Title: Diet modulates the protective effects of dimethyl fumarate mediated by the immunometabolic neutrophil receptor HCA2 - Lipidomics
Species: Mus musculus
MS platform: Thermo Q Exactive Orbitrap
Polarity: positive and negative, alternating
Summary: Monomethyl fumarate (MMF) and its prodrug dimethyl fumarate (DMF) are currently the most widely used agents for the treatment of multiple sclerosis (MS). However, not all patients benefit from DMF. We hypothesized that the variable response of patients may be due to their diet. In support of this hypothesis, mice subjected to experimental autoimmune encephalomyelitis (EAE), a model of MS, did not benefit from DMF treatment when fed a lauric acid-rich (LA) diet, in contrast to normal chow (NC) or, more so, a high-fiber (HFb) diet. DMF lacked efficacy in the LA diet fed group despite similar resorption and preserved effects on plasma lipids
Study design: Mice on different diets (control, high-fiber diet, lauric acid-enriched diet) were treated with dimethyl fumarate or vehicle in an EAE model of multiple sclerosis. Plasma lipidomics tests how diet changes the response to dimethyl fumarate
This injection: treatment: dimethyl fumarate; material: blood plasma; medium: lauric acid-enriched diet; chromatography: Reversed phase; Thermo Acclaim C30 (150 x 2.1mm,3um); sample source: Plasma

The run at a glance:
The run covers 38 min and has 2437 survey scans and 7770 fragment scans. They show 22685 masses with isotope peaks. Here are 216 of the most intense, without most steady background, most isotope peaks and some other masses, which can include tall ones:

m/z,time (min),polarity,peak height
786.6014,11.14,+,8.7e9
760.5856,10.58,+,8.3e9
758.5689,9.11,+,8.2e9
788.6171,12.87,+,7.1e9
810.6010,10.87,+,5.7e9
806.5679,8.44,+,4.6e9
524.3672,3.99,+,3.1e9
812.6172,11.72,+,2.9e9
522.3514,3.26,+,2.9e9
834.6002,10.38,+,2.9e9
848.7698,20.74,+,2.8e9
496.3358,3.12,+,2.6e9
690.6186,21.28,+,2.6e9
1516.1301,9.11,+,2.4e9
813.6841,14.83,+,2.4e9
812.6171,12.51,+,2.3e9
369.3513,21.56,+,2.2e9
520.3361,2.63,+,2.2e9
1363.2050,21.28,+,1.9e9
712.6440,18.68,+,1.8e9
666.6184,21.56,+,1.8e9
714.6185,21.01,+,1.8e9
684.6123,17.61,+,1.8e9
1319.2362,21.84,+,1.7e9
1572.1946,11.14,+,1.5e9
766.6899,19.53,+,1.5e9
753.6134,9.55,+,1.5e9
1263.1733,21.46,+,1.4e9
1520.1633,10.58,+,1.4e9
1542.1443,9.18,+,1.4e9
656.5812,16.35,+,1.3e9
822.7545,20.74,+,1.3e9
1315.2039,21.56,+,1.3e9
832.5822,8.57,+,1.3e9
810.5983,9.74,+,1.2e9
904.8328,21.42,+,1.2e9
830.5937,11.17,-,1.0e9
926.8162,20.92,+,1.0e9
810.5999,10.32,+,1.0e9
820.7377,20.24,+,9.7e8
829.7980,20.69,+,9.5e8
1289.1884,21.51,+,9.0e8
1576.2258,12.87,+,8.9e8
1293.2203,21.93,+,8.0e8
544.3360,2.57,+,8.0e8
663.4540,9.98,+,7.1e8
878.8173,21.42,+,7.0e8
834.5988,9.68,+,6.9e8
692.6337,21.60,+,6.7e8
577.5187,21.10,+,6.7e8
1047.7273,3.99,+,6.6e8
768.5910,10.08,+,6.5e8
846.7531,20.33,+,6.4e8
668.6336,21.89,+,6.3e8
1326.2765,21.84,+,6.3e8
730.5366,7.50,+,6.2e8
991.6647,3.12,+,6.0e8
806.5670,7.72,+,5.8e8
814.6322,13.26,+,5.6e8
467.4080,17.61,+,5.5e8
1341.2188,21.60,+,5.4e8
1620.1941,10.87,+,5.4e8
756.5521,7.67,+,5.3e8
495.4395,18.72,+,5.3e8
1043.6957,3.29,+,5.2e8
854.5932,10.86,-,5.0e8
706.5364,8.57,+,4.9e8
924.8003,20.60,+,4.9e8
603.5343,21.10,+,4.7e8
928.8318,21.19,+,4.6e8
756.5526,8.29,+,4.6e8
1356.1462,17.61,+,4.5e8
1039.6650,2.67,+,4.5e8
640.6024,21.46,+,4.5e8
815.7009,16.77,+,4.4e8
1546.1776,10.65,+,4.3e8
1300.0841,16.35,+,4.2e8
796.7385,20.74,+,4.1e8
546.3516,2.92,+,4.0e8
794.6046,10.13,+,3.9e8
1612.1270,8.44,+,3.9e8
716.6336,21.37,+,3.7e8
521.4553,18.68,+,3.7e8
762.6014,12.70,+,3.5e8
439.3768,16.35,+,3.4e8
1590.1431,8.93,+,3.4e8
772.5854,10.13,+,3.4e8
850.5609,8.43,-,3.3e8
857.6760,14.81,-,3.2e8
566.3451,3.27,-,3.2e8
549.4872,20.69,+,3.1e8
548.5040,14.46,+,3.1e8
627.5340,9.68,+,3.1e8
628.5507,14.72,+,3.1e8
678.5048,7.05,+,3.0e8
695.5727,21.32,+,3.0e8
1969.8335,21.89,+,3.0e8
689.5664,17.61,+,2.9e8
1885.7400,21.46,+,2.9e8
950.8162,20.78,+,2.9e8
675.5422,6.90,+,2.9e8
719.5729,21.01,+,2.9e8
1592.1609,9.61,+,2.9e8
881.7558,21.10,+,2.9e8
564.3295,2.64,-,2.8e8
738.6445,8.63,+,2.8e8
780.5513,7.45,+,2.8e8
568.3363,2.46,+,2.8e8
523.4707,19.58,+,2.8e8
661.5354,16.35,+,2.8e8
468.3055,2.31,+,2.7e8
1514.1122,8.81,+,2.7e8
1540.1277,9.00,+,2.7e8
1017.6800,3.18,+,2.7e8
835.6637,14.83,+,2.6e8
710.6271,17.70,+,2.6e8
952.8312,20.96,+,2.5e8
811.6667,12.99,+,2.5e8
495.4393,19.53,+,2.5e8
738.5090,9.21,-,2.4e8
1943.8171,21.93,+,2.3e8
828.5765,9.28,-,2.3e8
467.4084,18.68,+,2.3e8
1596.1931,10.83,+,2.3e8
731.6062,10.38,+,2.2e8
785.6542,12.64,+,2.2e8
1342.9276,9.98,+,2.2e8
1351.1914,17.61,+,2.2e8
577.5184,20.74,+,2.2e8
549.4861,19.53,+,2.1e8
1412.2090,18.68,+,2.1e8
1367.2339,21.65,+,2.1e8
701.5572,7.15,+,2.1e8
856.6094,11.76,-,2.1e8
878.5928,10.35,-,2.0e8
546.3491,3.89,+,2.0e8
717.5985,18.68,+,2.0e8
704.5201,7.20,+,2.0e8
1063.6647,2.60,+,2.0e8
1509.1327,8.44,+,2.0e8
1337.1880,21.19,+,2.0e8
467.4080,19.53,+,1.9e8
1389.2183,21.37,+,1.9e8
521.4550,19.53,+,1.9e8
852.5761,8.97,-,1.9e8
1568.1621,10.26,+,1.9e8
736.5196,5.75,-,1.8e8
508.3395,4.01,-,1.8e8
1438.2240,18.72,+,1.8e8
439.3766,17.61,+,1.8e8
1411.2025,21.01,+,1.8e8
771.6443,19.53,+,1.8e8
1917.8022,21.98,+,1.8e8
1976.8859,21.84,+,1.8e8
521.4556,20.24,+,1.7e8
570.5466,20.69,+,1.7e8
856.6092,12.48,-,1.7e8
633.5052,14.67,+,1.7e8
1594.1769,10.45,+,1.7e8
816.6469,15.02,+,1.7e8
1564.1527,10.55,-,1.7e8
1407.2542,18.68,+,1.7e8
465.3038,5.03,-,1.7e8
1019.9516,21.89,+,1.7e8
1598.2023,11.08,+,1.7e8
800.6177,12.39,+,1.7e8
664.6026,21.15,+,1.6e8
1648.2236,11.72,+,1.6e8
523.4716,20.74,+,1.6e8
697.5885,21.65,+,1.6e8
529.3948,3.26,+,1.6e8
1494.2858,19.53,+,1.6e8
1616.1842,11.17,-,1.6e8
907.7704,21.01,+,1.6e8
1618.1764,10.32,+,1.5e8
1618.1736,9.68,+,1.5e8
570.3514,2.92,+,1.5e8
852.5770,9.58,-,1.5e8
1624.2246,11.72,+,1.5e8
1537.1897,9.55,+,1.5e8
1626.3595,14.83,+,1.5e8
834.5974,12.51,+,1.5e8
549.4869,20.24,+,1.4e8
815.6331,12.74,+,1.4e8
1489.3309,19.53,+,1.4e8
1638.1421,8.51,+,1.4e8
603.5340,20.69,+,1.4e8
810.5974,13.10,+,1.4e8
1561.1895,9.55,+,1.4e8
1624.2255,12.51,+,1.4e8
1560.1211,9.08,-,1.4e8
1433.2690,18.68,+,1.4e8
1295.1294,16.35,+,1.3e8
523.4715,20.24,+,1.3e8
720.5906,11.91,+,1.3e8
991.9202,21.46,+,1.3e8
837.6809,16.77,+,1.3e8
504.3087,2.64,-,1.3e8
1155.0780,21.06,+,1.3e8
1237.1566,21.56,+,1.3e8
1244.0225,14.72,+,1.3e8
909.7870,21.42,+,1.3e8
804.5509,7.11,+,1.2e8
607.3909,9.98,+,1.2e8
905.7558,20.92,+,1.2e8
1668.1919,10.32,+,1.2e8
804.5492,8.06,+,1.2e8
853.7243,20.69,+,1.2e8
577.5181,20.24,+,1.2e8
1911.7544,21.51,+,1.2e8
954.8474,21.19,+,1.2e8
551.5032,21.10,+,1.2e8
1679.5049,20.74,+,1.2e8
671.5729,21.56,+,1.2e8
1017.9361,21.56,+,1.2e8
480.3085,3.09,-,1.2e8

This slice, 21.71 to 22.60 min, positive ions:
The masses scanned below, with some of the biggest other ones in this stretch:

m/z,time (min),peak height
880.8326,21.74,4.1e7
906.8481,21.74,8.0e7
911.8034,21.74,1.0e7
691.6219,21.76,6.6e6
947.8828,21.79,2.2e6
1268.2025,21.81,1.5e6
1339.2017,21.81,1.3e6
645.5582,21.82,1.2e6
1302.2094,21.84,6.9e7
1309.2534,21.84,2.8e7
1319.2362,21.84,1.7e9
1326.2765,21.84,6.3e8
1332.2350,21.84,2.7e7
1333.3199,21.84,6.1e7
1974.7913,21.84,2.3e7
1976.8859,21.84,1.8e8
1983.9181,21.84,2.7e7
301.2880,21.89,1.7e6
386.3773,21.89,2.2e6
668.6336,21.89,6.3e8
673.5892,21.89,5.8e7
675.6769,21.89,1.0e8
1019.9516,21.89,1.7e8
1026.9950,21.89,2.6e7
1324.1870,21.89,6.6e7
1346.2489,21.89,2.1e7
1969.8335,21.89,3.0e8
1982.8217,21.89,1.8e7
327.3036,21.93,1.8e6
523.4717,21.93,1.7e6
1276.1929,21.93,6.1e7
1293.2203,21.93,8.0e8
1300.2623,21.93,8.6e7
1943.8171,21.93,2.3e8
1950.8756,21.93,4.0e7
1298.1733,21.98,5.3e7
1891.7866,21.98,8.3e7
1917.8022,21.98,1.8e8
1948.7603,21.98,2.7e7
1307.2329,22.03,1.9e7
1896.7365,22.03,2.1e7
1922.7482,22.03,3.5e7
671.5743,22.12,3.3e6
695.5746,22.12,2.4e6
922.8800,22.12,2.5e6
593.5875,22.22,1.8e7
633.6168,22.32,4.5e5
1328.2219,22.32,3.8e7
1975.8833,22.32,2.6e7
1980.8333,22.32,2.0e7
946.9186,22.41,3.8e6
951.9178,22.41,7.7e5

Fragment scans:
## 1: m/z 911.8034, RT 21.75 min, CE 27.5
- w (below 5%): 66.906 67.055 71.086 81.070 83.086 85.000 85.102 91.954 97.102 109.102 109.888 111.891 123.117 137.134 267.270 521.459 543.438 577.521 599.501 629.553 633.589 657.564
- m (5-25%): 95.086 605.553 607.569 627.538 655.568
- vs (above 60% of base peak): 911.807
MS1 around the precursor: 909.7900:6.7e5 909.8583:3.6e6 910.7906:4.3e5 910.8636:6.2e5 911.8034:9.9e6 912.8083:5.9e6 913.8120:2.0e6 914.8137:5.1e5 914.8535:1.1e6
Likely formula C57H108O6 ([M+Na]+, ion C57H108NaO6+). Class: Glycerolipids.
Assigned peaks: 911.807 = C57H108NaO6+ (precursor); 655.568 = C41H76NaO4+; 633.589 = C41H77O4+; 627.538 = C39H72NaO4+; 599.501 = C37H68NaO4+; 543.438 = C33H60NaO4+; 267.270 = C18H35O+; 137.134 = C10H17+; 123.117 = C9H15+; 109.102 = C8H13+; 97.102 = C7H13+; 95.086 = C7H11+; 85.102 = C6H13+; 83.086 = C6H11+; 81.070 = C6H9+; 71.086 = C5H11+; 67.055 = C5H7+

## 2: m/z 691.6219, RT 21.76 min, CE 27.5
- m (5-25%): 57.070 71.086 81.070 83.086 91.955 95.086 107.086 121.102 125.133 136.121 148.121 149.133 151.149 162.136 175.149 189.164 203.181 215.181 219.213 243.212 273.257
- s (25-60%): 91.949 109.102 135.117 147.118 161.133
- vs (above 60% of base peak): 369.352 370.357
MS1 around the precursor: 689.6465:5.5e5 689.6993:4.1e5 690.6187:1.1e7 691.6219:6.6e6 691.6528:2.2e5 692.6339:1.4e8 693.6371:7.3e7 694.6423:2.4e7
Ion formula C47H80NO2+; adduct and structure open. The selected precursor is its M+1 isotope peak.

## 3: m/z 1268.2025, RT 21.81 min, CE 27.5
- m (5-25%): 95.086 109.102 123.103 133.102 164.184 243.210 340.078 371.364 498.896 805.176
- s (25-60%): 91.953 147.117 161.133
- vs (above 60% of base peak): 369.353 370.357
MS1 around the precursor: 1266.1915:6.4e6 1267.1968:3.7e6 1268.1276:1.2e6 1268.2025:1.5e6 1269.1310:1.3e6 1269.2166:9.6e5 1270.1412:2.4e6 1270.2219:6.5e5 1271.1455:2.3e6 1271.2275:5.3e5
By mass alone: 161.133 C12H17+, 109.102 C8H13+.

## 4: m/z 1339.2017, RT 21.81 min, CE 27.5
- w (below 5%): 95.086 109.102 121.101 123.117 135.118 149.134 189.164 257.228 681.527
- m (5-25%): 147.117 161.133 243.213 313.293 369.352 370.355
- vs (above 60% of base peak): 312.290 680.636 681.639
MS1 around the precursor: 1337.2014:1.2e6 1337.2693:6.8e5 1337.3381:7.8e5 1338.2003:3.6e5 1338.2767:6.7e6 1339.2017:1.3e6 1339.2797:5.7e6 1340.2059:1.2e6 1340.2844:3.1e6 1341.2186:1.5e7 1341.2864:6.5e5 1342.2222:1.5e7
By mass alone: 161.133 C12H17+, 147.117 C11H15+. The spectrum may be mixed.

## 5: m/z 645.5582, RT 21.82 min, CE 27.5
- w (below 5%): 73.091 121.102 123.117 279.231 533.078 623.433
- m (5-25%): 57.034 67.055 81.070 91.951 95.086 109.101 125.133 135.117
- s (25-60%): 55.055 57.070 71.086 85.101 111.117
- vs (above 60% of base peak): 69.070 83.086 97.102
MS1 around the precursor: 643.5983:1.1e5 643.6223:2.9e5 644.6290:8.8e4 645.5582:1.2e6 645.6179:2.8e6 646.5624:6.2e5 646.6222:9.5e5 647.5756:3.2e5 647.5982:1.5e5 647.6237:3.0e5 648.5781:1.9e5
Probably CE 16:1, C43H74O2, as [M+Na]+. Another ion of the same compound would help confirm this. The spectrum may be mixed.
Assigned peaks: 135.117 = C10H15+; 125.133 = C9H17+; 123.117 = C9H15+; 121.102 = C9H13+; 111.117 = C8H15+; 109.101 = C8H13+; 97.102 = C7H13+; 95.086 = C7H11+; 85.101 = C6H13+; 83.086 = C6H11+; 81.070 = C6H9+; 71.086 = C5H11+; 69.070 = C5H9+; 67.055 = C5H7+; 57.070 = C4H9+; 57.034 = C3H5O+; 55.055 = C4H7+

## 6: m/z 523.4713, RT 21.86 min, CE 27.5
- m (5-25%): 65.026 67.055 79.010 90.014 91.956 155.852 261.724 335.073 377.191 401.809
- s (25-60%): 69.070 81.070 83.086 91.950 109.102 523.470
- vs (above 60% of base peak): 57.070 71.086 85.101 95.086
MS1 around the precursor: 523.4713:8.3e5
Likely formula C33H64O5 ([M+H-H2O]+, ion C33H63O4+). Class: Glycerolipids.
Assigned peaks: 523.470 = C33H63O4+ (precursor); 109.102 = C8H13+; 95.086 = C7H11+; 85.101 = C6H13+; 83.086 = C6H11+; 81.070 = C6H9+; 71.086 = C5H11+; 69.070 = C5H9+; 67.055 = C5H7+; 57.070 = C4H9+

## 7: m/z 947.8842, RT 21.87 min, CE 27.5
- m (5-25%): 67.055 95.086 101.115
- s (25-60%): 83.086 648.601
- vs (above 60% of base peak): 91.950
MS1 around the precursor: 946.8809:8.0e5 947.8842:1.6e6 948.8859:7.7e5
Ion formula C60H116NO6+; adduct and structure open. The selected precursor is its M+1 isotope peak.

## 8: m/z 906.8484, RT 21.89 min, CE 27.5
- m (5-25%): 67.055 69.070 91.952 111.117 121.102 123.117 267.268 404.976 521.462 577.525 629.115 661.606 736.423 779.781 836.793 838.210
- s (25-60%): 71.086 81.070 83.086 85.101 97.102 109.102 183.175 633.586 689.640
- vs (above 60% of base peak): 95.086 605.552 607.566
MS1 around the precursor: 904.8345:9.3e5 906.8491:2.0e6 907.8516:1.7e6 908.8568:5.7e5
Comes out with scan 1, and together they fit one molecule, C57H108O6, as [M+Na]+ there and [M+NH4]+ here. The ion is then C57H112NO6+.
Assigned peaks: 836.793 = C56H102NO3+; 779.781 = C51H103O4+; 689.640 = C45H85O4+; 633.586 = C41H77O4+; 607.566 = C39H75O4+; 605.552 = C39H73O4+; 577.525 = C37H69O4+; 521.462 = C33H61O4+; 267.268 = C18H35O+; 183.175 = C12H23O+; 123.117 = C9H15+; 121.102 = C9H13+; 111.117 = C8H15+; 109.102 = C8H13+; 97.102 = C7H13+; 95.086 = C7H11+; 85.101 = C6H13+; 83.086 = C6H11+; 81.070 = C6H9+; 71.086 = C5H11+; 69.070 = C5H9+; 67.055 = C5H7+

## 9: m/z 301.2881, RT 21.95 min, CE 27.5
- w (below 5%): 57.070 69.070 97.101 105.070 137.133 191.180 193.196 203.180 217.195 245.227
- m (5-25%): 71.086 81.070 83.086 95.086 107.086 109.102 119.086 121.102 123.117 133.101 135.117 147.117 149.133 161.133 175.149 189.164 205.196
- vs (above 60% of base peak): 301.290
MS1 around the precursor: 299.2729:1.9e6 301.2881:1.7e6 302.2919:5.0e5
Ion formula C22H37+; adduct and structure open.
Assigned peaks: 301.290 = C22H37+ (precursor); 245.227 = C18H29+ (loss of C4H8); 217.195 = C16H25+ (loss of C6H12); 205.196 = C15H25+ (loss of C7H12); 203.180 = C15H23+ (loss of C7H14); 193.196 = C14H25+; 191.180 = C14H23+; 189.164 = C14H21+; 175.149 = C13H19+; 161.133 = C12H17+; 149.133 = C11H17+; 147.117 = C11H15+; 137.133 = C10H17+; 135.117 = C10H15+; 133.101 = C10H13+; 123.117 = C9H15+; 121.102 = C9H13+; 119.086 = C9H11+; 109.102 = C8H13+; 107.086 = C8H11+; 105.070 = C8H9+; 97.101 = C7H13+; 95.086 = C7H11+; 83.086 = C6H11+; 81.070 = C6H9+; 71.086 = C5H11+; 69.070 = C5H9+; 57.070 = C4H9+

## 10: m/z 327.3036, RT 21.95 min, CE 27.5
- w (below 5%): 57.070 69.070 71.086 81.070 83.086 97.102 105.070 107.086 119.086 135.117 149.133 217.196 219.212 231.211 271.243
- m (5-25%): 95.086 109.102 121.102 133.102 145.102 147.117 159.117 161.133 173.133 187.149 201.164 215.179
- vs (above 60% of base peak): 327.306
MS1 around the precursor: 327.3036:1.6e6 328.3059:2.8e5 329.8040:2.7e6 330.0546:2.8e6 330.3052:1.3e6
Tentative composition C24H39+.
Assigned peaks: 327.306 = C24H39+ (precursor); 271.243 = C20H31+ (loss of C4H8); 231.211 = C17H27+ (loss of C7H12); 219.212 = C16H27+; 217.196 = C16H25+; 215.179 = C16H23+; 201.164 = C15H21+; 187.149 = C14H19+; 173.133 = C13H17+; 161.133 = C12H17+; 159.117 = C12H15+; 149.133 = C11H17+; 147.117 = C11H15+; 145.102 = C11H13+; 135.117 = C10H15+; 133.102 = C10H13+; 121.102 = C9H13+; 119.086 = C9H11+; 109.102 = C8H13+; 107.086 = C8H11+; 105.070 = C8H9+; 97.102 = C7H13+; 95.086 = C7H11+; 83.086 = C6H11+; 81.070 = C6H9+; 71.086 = C5H11+; 69.070 = C5H9+; 57.070 = C4H9+

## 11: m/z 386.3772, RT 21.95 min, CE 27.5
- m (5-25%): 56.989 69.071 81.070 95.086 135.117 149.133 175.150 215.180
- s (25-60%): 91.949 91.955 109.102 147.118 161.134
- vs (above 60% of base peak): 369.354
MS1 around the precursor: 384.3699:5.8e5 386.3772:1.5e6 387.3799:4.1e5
Ion formula C27H48N+; adduct and structure open. Class: Steroids and steroid derivatives.
Assigned peaks: 369.354 = C27H45+ (loss of NH3); 215.180 = C16H23+; 175.150 = C13H19+; 161.134 = C12H17+; 149.133 = C11H17+; 147.118 = C11H15+; 135.117 = C10H15+; 109.102 = C8H13+; 95.086 = C7H11+; 81.070 = C6H9+; 69.071 = C5H9+

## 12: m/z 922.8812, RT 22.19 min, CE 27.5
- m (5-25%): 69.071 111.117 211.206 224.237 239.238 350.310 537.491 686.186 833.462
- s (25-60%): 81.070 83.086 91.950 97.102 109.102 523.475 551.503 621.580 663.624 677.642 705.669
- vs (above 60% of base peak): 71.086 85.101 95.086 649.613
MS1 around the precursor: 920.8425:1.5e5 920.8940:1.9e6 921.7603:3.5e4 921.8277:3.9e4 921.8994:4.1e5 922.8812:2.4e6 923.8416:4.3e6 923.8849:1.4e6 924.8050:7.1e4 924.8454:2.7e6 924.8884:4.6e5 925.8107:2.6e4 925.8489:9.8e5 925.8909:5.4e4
Ion formula C58H116NO6+; adduct and structure open. Class: Glycerolipids.
Assigned peaks: 677.642 = C44H85O4+; 663.624 = C43H83O4+; 649.613 = C42H81O4+; 621.580 = C40H77O4+; 551.503 = C35H67O4+; 537.491 = C34H65O4+; 523.475 = C33H63O4+; 239.238 = C16H31O+; 224.237 = C15H30N+; 211.206 = C14H27O+; 111.117 = C8H15+; 109.102 = C8H13+; 97.102 = C7H13+; 95.086 = C7H11+; 85.101 = C6H13+; 83.086 = C6H11+; 81.070 = C6H9+; 71.086 = C5H11+; 69.071 = C5H9+

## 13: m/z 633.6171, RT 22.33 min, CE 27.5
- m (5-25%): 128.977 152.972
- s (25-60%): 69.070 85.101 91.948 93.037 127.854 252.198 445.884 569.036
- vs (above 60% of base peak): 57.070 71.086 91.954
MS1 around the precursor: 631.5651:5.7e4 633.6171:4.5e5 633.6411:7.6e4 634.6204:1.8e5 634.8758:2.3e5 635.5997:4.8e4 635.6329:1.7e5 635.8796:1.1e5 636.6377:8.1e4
By mass alone: 85.101 C6H13+, 71.086 C5H11+, 69.070 C5H9+, 57.070 C4H9+.

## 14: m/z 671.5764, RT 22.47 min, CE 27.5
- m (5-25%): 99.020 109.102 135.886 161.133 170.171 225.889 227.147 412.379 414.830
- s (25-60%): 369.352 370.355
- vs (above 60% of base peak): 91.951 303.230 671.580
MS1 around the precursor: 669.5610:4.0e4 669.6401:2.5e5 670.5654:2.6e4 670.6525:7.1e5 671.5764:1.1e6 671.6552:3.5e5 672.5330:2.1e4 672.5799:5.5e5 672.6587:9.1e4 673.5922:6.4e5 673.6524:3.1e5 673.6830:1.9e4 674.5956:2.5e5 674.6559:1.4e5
Tentative composition C47H75O2+. This scan alone may not settle the call. Much of the strong signal is not assigned to this ion.

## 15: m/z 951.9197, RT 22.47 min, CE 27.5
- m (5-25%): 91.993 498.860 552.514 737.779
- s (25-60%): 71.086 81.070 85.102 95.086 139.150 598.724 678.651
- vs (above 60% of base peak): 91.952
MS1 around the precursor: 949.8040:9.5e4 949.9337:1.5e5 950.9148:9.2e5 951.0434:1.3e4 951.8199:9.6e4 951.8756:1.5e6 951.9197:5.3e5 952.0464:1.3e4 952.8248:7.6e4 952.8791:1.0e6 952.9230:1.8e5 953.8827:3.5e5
Tentative composition C60H120NO6+. The selected precursor is its M+1 isotope peak. The spectrum may be mixed.

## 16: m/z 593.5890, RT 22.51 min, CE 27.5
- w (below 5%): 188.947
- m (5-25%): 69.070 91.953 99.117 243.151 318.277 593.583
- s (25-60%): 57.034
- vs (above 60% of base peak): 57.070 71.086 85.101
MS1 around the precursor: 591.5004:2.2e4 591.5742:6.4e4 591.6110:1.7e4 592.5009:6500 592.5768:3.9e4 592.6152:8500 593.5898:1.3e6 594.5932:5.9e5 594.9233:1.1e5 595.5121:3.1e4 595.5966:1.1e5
Candidate ion formulas, none certain: C39H77O3+ 0.44. By mass alone: 99.117 C7H15+, 85.101 C6H13+, 71.086 C5H11+, 69.070 C5H9+, 57.070 C4H9+, 57.034 C3H5O+.

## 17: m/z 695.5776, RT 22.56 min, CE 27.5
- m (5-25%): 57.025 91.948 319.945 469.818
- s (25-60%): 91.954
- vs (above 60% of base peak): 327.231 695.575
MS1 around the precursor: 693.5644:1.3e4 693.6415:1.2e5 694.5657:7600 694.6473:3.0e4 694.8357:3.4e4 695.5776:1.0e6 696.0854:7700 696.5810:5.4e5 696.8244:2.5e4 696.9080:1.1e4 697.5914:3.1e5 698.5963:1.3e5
Tentative composition C47H76NaO2+. Another ion of the same compound would help confirm this.

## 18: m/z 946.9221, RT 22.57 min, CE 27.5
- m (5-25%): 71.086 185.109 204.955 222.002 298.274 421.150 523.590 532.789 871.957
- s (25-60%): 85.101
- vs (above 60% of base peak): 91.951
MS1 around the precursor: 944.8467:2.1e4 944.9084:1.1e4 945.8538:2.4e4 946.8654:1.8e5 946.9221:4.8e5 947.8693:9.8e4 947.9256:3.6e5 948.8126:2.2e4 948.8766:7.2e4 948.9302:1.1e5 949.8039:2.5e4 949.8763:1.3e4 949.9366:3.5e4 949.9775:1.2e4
By mass alone: 85.101 C6H13+, 71.086 C5H11+.

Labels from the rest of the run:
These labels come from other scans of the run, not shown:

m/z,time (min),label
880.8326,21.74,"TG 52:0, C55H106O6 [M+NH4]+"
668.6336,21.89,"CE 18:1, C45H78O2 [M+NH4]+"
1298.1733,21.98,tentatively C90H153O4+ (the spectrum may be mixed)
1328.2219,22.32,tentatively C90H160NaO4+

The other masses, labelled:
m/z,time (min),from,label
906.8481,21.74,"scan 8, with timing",probably [M+NH4]+ of the molecule that gives 911.8034 (C57H108O6)
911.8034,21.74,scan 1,probably C57H108O6 [M+Na]+
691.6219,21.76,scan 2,perhaps an isotope peak of C47H80NO2+
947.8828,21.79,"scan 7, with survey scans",probably an isotope peak of 946.8791
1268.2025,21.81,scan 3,unknown
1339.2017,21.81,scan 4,unknown
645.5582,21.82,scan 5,"likely CE 16:1, C43H74O2 [M+Na]+ (the spectrum may be mixed)"
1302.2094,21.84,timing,probably [2M+H]+ of the molecule that gives 668.6336 (CE 18:1)
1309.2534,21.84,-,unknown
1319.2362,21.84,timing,probably [2M+NH4]+ of the molecule that gives 668.6336 (CE 18:1)
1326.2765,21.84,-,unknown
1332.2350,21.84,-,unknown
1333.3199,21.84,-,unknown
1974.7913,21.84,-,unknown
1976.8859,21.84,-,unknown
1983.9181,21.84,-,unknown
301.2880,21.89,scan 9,C22H37+
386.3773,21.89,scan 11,C27H48N+
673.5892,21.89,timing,probably [M+Na]+ of the molecule that gives 668.6336 (CE 18:1)
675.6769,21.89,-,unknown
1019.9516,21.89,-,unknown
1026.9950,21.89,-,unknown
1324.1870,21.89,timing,probably [2M+Na]+ of the molecule that gives 668.6336 (CE 18:1)
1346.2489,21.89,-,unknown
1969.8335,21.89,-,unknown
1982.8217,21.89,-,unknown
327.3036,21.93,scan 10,tentatively C24H39+
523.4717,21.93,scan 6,probably C33H64O5 [M+H-H2O]+
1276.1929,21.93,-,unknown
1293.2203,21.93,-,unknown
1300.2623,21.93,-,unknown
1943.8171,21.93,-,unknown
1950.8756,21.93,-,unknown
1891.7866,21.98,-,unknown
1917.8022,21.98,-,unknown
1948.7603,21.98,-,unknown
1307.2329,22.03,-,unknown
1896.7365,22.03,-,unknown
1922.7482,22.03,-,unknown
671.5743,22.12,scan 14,tentatively C47H75O2+ (the spectrum may be mixed)
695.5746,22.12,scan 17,tentatively C47H76NaO2+
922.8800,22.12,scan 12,C58H116NO6+
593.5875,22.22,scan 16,unknown
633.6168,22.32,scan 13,unknown
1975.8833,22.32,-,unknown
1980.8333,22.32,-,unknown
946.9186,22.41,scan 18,unknown
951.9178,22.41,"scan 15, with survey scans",probably an isotope peak of 950.9129

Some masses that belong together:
- At 21.74 min, 2 masses probably come from one molecule, C57H108O6: 911.8034 [M+Na]+ and 906.8481 [M+NH4]+.
- At 21.89 min, 5 masses probably come from one molecule, CE 18:1 (C45H78O2): 668.6336 [M+NH4]+, 673.5892 [M+Na]+, 1302.2094 [2M+H]+, 1324.1870 [2M+Na]+ and 1319.2362 [2M+NH4]+.